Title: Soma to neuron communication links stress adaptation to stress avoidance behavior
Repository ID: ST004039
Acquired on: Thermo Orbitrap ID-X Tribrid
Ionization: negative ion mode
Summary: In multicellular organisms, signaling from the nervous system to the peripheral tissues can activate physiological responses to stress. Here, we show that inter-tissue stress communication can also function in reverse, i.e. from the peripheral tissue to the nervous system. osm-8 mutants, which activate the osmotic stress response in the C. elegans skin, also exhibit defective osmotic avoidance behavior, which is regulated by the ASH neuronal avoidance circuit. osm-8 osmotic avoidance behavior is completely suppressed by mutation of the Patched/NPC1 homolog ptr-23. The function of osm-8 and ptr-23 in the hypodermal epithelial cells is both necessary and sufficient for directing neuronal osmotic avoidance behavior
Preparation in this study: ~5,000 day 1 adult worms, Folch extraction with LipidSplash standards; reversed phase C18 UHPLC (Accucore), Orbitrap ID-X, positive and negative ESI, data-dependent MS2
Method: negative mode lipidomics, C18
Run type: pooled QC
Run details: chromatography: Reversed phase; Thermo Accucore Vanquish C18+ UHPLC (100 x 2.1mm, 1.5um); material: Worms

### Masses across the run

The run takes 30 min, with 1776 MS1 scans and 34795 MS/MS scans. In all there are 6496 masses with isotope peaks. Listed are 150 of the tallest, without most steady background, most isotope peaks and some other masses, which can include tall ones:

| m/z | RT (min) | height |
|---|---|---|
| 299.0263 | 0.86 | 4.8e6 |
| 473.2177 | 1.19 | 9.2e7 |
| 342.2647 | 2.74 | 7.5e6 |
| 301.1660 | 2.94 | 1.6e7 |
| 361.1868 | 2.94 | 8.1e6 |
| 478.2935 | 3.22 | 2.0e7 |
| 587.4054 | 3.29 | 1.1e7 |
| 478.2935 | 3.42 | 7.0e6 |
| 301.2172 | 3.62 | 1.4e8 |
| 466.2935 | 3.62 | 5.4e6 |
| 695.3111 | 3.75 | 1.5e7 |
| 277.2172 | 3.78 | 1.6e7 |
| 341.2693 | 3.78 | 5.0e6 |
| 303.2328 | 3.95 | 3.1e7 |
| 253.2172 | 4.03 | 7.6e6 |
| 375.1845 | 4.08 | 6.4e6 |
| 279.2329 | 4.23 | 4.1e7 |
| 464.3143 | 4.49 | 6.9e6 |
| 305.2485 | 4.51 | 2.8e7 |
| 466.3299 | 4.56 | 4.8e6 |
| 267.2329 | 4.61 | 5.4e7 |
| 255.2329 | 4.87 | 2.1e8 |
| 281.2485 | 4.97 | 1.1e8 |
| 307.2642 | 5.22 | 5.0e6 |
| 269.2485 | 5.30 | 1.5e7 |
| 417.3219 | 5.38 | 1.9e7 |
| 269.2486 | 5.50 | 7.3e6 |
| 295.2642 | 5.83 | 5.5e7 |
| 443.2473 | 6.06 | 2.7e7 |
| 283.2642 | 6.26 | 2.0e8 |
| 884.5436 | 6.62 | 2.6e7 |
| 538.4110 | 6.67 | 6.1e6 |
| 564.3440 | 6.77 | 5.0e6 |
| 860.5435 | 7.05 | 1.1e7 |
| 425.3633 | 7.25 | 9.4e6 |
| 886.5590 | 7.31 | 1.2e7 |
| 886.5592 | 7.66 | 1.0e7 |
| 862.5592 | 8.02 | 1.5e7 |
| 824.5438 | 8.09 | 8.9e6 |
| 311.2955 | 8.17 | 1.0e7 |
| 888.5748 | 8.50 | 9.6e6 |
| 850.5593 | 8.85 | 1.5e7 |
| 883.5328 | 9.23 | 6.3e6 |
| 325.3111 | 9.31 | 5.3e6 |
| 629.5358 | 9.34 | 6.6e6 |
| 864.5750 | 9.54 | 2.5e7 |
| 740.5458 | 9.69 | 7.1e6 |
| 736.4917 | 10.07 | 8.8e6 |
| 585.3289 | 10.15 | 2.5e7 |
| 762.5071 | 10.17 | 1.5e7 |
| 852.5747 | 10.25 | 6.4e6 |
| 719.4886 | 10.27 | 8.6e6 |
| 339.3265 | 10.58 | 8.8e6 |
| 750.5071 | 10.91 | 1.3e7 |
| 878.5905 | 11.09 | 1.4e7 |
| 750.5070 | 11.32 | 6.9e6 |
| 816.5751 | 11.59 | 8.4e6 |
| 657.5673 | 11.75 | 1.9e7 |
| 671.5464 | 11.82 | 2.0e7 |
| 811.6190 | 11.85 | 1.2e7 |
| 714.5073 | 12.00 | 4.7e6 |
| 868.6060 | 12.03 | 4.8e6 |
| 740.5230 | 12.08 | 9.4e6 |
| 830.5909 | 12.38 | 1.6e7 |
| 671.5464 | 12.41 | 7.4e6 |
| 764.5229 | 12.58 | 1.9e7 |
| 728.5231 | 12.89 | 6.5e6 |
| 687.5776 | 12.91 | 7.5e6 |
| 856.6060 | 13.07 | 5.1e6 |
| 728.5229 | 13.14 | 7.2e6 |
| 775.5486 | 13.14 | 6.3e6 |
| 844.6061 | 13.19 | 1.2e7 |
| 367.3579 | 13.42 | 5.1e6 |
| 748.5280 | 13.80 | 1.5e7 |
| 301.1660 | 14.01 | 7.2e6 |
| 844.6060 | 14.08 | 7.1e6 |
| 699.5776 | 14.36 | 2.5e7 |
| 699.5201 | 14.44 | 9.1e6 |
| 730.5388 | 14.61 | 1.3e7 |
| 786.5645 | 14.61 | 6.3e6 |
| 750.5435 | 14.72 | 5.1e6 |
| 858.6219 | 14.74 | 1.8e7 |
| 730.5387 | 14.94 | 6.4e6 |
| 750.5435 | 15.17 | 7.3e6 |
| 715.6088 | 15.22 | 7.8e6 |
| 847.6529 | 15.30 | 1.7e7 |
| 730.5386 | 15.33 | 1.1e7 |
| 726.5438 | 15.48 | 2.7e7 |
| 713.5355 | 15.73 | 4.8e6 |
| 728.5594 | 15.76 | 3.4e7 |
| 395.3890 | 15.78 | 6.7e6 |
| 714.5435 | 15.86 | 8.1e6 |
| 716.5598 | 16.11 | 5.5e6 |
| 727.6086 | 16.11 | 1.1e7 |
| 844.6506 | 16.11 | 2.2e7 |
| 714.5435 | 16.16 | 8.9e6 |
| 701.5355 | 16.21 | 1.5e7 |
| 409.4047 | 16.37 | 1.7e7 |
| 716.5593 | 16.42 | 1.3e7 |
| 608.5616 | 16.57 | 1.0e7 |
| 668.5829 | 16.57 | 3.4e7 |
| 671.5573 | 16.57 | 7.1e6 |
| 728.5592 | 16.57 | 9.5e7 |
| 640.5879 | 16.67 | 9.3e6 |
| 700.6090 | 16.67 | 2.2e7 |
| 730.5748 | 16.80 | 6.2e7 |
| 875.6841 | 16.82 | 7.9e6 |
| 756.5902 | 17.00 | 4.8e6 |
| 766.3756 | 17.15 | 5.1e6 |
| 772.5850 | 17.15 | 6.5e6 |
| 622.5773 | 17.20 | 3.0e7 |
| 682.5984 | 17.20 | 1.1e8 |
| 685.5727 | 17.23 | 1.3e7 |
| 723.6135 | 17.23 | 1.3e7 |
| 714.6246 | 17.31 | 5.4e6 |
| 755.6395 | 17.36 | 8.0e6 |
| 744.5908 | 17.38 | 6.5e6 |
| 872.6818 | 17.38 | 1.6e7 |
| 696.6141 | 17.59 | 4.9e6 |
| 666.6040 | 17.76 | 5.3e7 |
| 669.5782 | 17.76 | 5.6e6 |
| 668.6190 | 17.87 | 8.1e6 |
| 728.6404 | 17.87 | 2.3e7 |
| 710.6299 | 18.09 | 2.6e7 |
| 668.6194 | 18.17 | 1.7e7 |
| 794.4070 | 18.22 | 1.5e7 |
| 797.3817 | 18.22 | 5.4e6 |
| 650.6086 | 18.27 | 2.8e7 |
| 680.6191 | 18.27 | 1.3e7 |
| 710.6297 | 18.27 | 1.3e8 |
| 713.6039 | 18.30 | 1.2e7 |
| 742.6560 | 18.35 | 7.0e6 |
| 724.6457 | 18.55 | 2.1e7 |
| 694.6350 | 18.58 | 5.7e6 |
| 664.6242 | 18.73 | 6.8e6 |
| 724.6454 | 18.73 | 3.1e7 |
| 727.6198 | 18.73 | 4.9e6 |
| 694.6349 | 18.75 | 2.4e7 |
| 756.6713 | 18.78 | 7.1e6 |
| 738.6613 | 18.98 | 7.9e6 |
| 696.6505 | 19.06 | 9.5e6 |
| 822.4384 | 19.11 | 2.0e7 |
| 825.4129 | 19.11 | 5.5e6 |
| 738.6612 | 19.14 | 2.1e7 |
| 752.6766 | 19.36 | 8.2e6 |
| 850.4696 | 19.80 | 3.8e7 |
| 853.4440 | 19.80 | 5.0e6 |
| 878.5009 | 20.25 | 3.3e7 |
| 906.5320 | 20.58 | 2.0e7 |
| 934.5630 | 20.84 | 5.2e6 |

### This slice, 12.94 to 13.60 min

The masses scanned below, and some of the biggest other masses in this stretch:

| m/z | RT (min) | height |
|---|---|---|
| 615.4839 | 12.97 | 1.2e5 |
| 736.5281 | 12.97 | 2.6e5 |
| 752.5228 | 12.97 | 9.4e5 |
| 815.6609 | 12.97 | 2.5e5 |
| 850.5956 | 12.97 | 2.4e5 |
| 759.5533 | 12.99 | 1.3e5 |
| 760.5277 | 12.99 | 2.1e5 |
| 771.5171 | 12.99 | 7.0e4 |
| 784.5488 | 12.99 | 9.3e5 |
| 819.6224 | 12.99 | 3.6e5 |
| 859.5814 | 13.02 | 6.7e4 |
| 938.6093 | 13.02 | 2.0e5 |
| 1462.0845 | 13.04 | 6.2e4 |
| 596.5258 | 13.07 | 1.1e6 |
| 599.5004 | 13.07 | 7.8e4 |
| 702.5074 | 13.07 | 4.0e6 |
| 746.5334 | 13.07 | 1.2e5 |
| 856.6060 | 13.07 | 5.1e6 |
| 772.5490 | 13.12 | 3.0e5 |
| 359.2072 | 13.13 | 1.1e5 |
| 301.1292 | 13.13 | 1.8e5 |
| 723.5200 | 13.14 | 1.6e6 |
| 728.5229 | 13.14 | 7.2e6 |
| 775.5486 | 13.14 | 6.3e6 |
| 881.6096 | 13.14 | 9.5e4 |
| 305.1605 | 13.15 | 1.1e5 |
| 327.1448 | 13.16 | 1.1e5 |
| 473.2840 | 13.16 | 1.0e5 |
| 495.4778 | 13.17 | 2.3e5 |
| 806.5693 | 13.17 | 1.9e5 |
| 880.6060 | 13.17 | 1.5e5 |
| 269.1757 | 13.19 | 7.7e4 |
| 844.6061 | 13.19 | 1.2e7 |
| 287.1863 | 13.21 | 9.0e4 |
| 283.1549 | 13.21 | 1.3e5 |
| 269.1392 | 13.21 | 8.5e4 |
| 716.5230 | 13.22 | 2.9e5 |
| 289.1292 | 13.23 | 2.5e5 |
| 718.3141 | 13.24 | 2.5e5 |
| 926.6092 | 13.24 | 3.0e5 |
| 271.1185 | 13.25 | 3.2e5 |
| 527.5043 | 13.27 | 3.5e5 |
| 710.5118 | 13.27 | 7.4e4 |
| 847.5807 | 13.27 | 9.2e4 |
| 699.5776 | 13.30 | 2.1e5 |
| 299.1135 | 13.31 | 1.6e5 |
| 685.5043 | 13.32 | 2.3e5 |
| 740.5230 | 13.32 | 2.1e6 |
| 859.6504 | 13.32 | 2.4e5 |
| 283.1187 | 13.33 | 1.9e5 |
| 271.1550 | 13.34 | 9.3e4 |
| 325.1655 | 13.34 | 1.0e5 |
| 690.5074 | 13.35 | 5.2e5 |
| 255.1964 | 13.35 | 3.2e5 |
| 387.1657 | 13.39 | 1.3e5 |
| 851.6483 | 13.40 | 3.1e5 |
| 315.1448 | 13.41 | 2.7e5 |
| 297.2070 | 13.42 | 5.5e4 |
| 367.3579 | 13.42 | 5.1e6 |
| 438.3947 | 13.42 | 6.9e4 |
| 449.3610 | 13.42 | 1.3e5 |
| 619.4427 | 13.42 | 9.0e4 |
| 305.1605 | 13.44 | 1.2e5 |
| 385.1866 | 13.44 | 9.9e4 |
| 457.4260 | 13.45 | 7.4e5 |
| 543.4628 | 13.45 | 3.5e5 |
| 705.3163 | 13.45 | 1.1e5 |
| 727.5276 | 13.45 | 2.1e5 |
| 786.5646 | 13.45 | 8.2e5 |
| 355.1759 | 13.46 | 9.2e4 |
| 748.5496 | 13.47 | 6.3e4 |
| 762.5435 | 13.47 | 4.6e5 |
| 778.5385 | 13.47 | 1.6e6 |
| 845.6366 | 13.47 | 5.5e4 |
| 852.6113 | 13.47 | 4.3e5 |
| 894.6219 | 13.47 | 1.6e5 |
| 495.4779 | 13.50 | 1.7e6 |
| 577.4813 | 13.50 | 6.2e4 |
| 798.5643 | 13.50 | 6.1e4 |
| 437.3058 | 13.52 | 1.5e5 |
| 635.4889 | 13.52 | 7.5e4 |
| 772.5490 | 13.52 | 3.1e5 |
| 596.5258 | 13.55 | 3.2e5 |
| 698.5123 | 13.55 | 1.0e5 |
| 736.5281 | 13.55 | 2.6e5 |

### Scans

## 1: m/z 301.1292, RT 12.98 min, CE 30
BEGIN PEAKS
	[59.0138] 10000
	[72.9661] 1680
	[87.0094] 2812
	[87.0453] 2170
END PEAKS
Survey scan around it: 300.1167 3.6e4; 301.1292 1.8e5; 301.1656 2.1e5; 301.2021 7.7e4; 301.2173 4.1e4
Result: The ion is C14H21O7-.
Peak formulas, by exact mass:
- 87.0453 C4H7O2-
- 87.0094 C3H3O3-
- 59.0138 C2H3O2-

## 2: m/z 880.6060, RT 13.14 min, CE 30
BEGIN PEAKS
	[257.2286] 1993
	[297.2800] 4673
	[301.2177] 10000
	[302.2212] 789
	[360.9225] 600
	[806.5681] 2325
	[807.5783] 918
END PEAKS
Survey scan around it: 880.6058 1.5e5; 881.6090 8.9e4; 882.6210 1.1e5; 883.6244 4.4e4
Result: Lipid: PC 19:0_20:5 (C47H84NO8P, [M+CH3COO]-).
Peak formulas, by exact mass:
- 301.2177 C20H29O2-
- 297.2800 C19H37O2-

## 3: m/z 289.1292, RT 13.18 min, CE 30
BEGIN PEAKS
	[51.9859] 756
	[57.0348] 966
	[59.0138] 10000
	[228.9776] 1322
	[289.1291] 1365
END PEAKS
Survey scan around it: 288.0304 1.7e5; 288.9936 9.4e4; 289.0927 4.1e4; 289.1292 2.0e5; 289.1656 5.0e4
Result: Best ion formula, uncertain: C13H21O7-. The spectrum may be mixed.
Peak formulas, by exact mass:
- 289.1291 precursor
- 59.0138 C2H3O2-
- 57.0348 C3H5O-

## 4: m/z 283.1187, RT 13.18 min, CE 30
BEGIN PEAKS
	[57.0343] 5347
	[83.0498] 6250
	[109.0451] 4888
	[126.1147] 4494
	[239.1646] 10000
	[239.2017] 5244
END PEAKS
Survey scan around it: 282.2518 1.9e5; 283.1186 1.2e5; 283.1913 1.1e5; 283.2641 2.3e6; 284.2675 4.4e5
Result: Best ion formula, uncertain: C14H19O6-. A better scan would help confirm this. The spectrum may be mixed.

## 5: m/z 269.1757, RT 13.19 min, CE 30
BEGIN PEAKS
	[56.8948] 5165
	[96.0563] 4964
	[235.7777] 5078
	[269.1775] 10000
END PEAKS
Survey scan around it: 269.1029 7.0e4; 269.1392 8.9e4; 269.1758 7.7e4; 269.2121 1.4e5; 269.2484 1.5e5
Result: The ion is C15H25O4-. A better scan would help confirm this. The spectrum may be mixed.

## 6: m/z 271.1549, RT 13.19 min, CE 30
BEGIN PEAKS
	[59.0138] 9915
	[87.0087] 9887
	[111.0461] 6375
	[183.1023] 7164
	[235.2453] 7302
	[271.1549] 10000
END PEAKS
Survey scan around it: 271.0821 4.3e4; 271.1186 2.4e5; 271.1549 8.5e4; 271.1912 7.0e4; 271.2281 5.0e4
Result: Best ion formula, uncertain: C14H23O5-. The spectrum may be mixed.
Peak formulas, by exact mass:
- 271.1549 precursor
- 183.1023 C10H15O3-
- 111.0461 C6H7O2-
- 87.0087 C3H3O3-
- 59.0138 C2H3O2-

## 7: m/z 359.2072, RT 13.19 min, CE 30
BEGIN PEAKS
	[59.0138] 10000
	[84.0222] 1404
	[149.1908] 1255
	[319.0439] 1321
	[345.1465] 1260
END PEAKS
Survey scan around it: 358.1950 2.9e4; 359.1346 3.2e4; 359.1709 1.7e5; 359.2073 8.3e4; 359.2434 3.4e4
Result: Best ion formula, uncertain: C18H31O7-. The spectrum may be mixed.
Peak formulas, by exact mass:
- 59.0138 C2H3O2-

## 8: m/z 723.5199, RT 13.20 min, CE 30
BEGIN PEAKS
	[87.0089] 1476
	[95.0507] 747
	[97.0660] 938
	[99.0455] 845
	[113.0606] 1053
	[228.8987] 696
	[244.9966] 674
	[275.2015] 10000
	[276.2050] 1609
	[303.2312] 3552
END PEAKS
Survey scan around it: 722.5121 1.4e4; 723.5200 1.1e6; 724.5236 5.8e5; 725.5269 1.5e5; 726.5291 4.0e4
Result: No annotation.

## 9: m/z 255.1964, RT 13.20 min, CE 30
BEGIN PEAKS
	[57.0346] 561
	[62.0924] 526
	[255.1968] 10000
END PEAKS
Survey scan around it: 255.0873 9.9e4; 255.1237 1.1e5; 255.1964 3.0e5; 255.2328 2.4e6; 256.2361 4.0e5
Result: The ion is C15H27O3-. A better scan would help confirm this. The spectrum may be mixed.
Peak formulas, by exact mass:
- 255.1968 precursor
- 57.0346 C3H5O-

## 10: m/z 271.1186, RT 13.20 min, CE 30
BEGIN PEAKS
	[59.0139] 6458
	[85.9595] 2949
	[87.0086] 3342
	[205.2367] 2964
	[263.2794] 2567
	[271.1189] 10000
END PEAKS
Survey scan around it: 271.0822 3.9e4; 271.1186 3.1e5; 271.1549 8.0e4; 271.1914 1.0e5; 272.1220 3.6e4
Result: Best ion formula, uncertain: C13H19O6-.
Peak formulas, by exact mass:
- 271.1189 precursor
- 87.0086 C3H3O3-
- 59.0139 C2H3O2-

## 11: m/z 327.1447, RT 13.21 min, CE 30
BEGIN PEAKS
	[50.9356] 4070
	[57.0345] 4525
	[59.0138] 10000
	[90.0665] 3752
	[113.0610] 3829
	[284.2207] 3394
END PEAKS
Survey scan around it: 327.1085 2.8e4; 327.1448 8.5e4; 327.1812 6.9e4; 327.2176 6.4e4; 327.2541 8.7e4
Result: Best ion formula, uncertain: C16H23O7-. The spectrum may be mixed.
Peak formulas, by exact mass:
- 113.0610 C6H9O2-
- 59.0138 C2H3O2-
- 57.0345 C3H5O-

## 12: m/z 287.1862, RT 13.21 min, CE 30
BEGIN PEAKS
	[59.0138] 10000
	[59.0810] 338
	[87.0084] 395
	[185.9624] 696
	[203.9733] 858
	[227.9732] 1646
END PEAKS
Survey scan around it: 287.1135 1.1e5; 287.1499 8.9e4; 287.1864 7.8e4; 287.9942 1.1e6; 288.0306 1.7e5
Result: Best ion formula, uncertain: C15H27O5-. Another ion of the same compound would help confirm this. The spectrum may be mixed.
Peak formulas, by exact mass:
- 59.0138 C2H3O2-

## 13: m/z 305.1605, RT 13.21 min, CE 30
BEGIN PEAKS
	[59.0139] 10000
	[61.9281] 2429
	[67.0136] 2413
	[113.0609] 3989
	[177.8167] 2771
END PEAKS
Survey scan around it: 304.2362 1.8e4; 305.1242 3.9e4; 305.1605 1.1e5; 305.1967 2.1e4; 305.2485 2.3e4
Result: The ion is C14H25O7-. A better scan would help confirm this.
Peak formulas, by exact mass:
- 113.0609 C6H9O2-
- 59.0139 C2H3O2-

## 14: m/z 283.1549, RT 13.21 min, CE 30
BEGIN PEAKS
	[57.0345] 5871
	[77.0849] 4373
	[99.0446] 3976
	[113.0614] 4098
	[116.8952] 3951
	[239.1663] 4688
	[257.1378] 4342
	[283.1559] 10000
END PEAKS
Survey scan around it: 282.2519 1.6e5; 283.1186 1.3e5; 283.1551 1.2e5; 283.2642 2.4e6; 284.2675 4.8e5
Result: Best ion formula, uncertain: C15H23O5-. The spectrum may be mixed.
Peak formulas, by exact mass:
- 283.1559 precursor
- 239.1663 C14H23O3-
- 113.0614 C6H9O2-
- 99.0446 C5H7O2-
- 57.0345 C3H5O-

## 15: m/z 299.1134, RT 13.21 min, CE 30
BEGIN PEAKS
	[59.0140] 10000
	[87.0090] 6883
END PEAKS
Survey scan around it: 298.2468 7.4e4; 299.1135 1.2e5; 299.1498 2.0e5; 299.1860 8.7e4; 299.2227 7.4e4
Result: Best ion formula, uncertain: C14H19O7-. A better scan would help confirm this. The spectrum may be mixed.
Peak formulas, by exact mass:
- 87.0090 C3H3O3-
- 59.0140 C2H3O2-

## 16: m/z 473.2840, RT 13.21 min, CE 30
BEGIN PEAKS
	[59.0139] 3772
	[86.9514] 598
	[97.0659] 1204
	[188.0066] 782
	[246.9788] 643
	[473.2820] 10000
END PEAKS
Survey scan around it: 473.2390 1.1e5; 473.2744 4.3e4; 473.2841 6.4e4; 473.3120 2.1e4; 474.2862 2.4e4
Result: No annotation. The spectrum may be mixed.

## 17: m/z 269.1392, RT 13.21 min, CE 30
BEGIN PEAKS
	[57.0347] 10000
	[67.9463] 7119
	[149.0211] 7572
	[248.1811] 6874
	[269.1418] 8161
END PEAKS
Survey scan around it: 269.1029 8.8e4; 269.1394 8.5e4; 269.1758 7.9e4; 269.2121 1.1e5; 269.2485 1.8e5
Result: Best ion formula, uncertain: C14H21O5-. The spectrum may be mixed.

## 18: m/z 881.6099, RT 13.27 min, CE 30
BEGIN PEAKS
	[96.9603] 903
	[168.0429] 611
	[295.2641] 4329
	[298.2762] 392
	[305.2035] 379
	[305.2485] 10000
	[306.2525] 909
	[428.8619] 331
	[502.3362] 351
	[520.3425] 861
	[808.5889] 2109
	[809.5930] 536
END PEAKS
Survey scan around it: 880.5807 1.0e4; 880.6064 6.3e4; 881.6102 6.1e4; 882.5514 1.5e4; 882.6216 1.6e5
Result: Tentatively the lipid PE 42:5 (C47H84NO8P, [M+CH3COO]-). The selected precursor is its M+1 isotope peak.

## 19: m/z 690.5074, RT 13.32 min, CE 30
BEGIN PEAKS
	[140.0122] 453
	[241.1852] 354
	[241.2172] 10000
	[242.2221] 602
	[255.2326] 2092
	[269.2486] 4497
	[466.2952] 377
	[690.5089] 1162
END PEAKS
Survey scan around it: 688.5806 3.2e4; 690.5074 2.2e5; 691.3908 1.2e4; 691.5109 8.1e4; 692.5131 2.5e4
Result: Level 3: PE 32:0 | C37H74NO8P | [M-H]-.
Peak formulas, by exact mass:
- 690.5089 precursor
- 269.2486 C17H33O2-
- 255.2326 C16H31O2-
- 241.2172 C15H29O2-
- 140.0122 C2H7NO4P-

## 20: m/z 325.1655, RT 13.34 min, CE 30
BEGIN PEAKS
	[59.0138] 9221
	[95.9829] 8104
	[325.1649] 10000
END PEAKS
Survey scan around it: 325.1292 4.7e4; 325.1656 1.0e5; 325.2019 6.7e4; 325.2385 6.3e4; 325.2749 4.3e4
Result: The ion is C17H25O6-. Another ion of the same compound would help confirm this.
Peak formulas, by exact mass:
- 325.1649 precursor
- 59.0138 C2H3O2-

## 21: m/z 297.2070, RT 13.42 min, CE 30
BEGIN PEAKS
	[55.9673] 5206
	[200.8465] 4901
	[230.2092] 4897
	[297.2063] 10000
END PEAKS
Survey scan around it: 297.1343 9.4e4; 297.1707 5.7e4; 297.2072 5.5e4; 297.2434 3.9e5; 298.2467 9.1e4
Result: The ion is C17H29O4-. Another ion of the same compound would help confirm this. The spectrum may be mixed.

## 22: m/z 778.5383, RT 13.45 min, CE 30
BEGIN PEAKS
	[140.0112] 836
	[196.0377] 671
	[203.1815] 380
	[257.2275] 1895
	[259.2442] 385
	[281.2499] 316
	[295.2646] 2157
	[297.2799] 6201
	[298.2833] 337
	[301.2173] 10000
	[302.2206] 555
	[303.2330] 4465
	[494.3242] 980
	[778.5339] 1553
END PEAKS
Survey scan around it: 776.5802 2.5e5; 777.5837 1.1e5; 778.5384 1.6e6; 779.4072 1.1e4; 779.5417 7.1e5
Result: PE 39:5, C44H78NO8P, [M-H]-; phosphatidylethanolamine by its class-specific fragments.
Peak formulas, by exact mass:
- 778.5339 precursor
- 494.3242 C24H49NO7P-
- 303.2330 C20H31O2-
- 301.2173 C20H29O2-
- 297.2799 C19H37O2-
- 295.2646 C19H35O2-
- 257.2275 C19H29-
- 196.0377 C5H11NO5P-
- 140.0112 C2H7NO4P-

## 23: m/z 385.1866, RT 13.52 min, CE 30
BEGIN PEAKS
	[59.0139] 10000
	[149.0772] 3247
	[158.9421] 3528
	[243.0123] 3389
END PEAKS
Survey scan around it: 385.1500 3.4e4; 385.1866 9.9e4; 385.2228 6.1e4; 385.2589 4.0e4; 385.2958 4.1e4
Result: The ion is C19H29O8-. A better scan would help confirm this. The spectrum may be mixed.

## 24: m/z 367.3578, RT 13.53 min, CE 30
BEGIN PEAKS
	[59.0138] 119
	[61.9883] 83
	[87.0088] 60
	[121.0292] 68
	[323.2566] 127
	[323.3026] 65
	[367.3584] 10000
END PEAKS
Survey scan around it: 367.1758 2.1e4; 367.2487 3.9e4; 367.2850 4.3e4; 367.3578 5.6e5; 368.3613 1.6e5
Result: Best ion formula, uncertain: C24H47O2-.

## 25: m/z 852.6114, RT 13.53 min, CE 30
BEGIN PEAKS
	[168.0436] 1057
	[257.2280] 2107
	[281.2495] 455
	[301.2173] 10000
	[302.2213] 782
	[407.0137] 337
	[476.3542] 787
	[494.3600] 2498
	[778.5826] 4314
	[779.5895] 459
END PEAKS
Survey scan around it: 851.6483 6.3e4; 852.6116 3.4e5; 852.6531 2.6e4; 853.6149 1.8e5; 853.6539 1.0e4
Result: The ion is C48H87NO9P-. Class: Glycerophospholipids.
Peak formulas, by exact mass:
- 494.3600 C29H50O6-•
- 301.2173 C20H29O2-
- 281.2495 C18H33O2-
- 257.2280 C19H29-
- 168.0436 C4H11NO4P-

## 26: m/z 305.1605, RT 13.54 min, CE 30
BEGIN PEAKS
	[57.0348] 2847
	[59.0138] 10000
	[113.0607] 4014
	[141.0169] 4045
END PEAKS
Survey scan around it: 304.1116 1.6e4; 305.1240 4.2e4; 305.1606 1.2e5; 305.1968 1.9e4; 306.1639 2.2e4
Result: The ion is C14H25O7-. A better scan would help confirm this.
Peak formulas, by exact mass:
- 113.0607 C6H9O2-
- 59.0138 C2H3O2-
- 57.0348 C3H5O-

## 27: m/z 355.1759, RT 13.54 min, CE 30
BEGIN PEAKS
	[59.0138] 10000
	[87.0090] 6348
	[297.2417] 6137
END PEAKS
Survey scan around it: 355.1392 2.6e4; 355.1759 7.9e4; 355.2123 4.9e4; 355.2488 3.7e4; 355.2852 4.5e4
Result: Best ion formula, uncertain: C18H27O7-. The spectrum may be mixed.
Peak formulas, by exact mass:
- 87.0090 C3H3O3-
- 59.0138 C2H3O2-

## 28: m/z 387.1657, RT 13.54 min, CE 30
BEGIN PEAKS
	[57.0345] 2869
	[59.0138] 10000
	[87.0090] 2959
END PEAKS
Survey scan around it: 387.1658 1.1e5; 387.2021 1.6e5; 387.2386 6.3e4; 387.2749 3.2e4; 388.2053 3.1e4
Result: Best ion formula, uncertain: C18H27O9-. The spectrum may be mixed.
Peak formulas, by exact mass:
- 87.0090 C3H3O3-
- 59.0138 C2H3O2-
- 57.0345 C3H5O-

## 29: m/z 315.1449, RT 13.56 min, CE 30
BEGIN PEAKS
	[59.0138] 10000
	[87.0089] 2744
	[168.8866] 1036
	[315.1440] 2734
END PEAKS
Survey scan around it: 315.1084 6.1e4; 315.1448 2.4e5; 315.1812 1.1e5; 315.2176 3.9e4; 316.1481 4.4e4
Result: The ion is C15H23O7-. A better scan would help confirm this.
Peak formulas, by exact mass:
- 315.1440 precursor
- 87.0089 C3H3O3-
- 59.0138 C2H3O2-

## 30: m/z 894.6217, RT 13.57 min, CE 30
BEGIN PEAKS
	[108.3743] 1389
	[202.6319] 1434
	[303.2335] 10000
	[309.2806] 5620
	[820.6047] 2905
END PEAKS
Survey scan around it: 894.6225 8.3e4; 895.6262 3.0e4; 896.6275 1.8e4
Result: Tentatively the lipid PC 40:5 (C48H86NO8P, [M+CH3COO]-).
Peak formulas, by exact mass:
- 309.2806 C20H37O2-
- 303.2335 C20H31O2-

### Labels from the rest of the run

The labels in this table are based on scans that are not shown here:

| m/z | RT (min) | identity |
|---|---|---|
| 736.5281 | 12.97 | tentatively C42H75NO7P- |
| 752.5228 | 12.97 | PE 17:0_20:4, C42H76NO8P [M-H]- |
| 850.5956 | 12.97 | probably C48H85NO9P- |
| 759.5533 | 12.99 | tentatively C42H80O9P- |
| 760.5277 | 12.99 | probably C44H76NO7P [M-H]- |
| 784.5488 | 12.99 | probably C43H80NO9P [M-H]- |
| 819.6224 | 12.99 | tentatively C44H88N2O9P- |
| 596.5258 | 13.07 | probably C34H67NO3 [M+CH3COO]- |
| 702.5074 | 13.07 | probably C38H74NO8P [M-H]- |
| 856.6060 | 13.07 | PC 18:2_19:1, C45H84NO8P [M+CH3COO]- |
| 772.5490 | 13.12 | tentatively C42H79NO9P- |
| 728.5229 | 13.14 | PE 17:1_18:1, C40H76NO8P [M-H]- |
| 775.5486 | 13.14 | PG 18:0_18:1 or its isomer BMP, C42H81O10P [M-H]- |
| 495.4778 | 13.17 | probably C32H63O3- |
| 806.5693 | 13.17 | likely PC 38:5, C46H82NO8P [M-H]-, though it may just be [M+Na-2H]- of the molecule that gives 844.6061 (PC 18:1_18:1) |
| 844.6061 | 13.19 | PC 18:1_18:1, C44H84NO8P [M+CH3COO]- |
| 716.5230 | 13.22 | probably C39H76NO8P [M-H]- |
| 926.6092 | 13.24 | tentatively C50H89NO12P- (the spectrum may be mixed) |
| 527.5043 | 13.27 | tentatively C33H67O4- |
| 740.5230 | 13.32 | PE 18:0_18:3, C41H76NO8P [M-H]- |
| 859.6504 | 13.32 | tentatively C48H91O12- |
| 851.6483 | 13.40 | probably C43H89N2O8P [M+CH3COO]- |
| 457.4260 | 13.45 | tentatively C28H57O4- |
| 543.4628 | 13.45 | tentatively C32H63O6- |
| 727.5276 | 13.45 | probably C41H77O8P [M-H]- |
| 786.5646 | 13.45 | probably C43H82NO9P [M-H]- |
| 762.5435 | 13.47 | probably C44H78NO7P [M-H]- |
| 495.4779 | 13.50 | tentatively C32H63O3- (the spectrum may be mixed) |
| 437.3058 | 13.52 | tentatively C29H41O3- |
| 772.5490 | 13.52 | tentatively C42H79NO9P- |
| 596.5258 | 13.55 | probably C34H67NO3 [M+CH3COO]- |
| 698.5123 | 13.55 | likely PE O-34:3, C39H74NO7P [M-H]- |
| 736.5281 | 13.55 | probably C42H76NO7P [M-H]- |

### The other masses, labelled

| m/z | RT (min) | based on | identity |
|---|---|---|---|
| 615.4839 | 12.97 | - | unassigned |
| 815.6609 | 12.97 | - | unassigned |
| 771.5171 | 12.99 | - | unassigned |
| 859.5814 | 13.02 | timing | probably [M+NO3]- of the molecule that gives 856.6060 (PC 18:2_19:1) |
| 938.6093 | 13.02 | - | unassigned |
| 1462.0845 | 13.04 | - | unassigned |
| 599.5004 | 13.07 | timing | probably [M+NO3]- of the molecule that gives 596.5258 (C34H67NO3) |
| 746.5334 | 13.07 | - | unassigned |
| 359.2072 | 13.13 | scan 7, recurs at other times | tentatively C18H31O7- (the spectrum may be mixed) (perhaps background, or a peak's tail) |
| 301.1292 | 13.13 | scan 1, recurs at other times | C14H21O7- (perhaps background, or a peak's tail) |
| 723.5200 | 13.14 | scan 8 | unassigned |
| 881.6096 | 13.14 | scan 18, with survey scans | probably an isotope peak of 880.6060 |
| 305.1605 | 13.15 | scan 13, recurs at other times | probably C14H25O7- (perhaps background, or a peak's tail) |
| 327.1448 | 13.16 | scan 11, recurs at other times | tentatively C16H23O7- (the spectrum may be mixed) (perhaps background, or a peak's tail) |
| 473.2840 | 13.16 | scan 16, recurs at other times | unassigned (perhaps background, or a peak's tail) |
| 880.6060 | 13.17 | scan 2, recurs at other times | PC 19:0_20:5, C47H84NO8P [M+CH3COO]- (perhaps background, or a peak's tail) |
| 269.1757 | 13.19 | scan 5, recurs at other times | probably C15H25O4- (the spectrum may be mixed) (perhaps background, or a peak's tail) |
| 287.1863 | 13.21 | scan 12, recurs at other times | tentatively C15H27O5- (the spectrum may be mixed) (perhaps background, or a peak's tail) |
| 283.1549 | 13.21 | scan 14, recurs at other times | tentatively C15H23O5- (the spectrum may be mixed) (perhaps background, or a peak's tail) |
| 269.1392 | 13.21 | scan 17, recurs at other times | tentatively C14H21O5- (the spectrum may be mixed) (perhaps background, or a peak's tail) |
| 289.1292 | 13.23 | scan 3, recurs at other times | tentatively C13H21O7- (the spectrum may be mixed) (perhaps background, or a peak's tail) |
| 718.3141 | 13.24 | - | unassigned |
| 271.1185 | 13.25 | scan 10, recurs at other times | tentatively C13H19O6- (perhaps background, or a peak's tail) |
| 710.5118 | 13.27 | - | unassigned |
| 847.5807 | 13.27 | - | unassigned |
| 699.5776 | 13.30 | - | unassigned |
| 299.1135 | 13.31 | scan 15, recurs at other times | tentatively C14H19O7- (the spectrum may be mixed) (perhaps background, or a peak's tail) |
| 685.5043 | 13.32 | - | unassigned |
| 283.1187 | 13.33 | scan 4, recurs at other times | tentatively C14H19O6- (the spectrum may be mixed) (perhaps background, or a peak's tail) |
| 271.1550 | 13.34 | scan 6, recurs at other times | tentatively C14H23O5- (the spectrum may be mixed) (perhaps background, or a peak's tail) |
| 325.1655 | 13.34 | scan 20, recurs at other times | probably C17H25O6- (perhaps background, or a peak's tail) |
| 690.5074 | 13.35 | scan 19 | PE 32:0, C37H74NO8P [M-H]- |
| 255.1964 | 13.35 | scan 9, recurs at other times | probably C15H27O3- (the spectrum may be mixed) (perhaps background, or a peak's tail) |
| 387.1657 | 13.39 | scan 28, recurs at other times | tentatively C18H27O9- (the spectrum may be mixed) (perhaps background, or a peak's tail) |
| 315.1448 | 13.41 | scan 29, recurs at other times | probably C15H23O7- (perhaps background, or a peak's tail) |
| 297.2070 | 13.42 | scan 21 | probably C17H29O4- (the spectrum may be mixed) |
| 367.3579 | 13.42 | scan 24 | tentatively C24H47O2- |
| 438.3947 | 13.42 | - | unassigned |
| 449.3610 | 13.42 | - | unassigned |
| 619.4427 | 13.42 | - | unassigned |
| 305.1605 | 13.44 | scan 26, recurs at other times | probably C14H25O7- (perhaps background, or a peak's tail) |
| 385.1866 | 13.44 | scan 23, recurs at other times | probably C19H29O8- (the spectrum may be mixed) (perhaps background, or a peak's tail) |
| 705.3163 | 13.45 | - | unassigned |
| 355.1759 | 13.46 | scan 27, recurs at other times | tentatively C18H27O7- (the spectrum may be mixed) (perhaps background, or a peak's tail) |
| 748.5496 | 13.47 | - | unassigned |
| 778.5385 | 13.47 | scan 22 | PE 39:5, C44H78NO8P [M-H]- |
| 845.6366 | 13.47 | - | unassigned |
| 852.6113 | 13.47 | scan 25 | C48H87NO9P- |
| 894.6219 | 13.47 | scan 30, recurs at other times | tentatively PC 40:5, C48H86NO8P [M+CH3COO]- (perhaps background, or a peak's tail) |
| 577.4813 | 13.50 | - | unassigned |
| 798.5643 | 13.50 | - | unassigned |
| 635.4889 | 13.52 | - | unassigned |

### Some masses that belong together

- At 13.07 min, 2 masses probably come from one molecule, PC 18:2_19:1 (C45H84NO8P): 856.6060 [M+CH3COO]- and 859.5814 [M+NO3]-.
- At 13.07 min, 2 masses probably come from one molecule, C34H67NO3: 596.5258 [M+CH3COO]- and 599.5004 [M+NO3]-.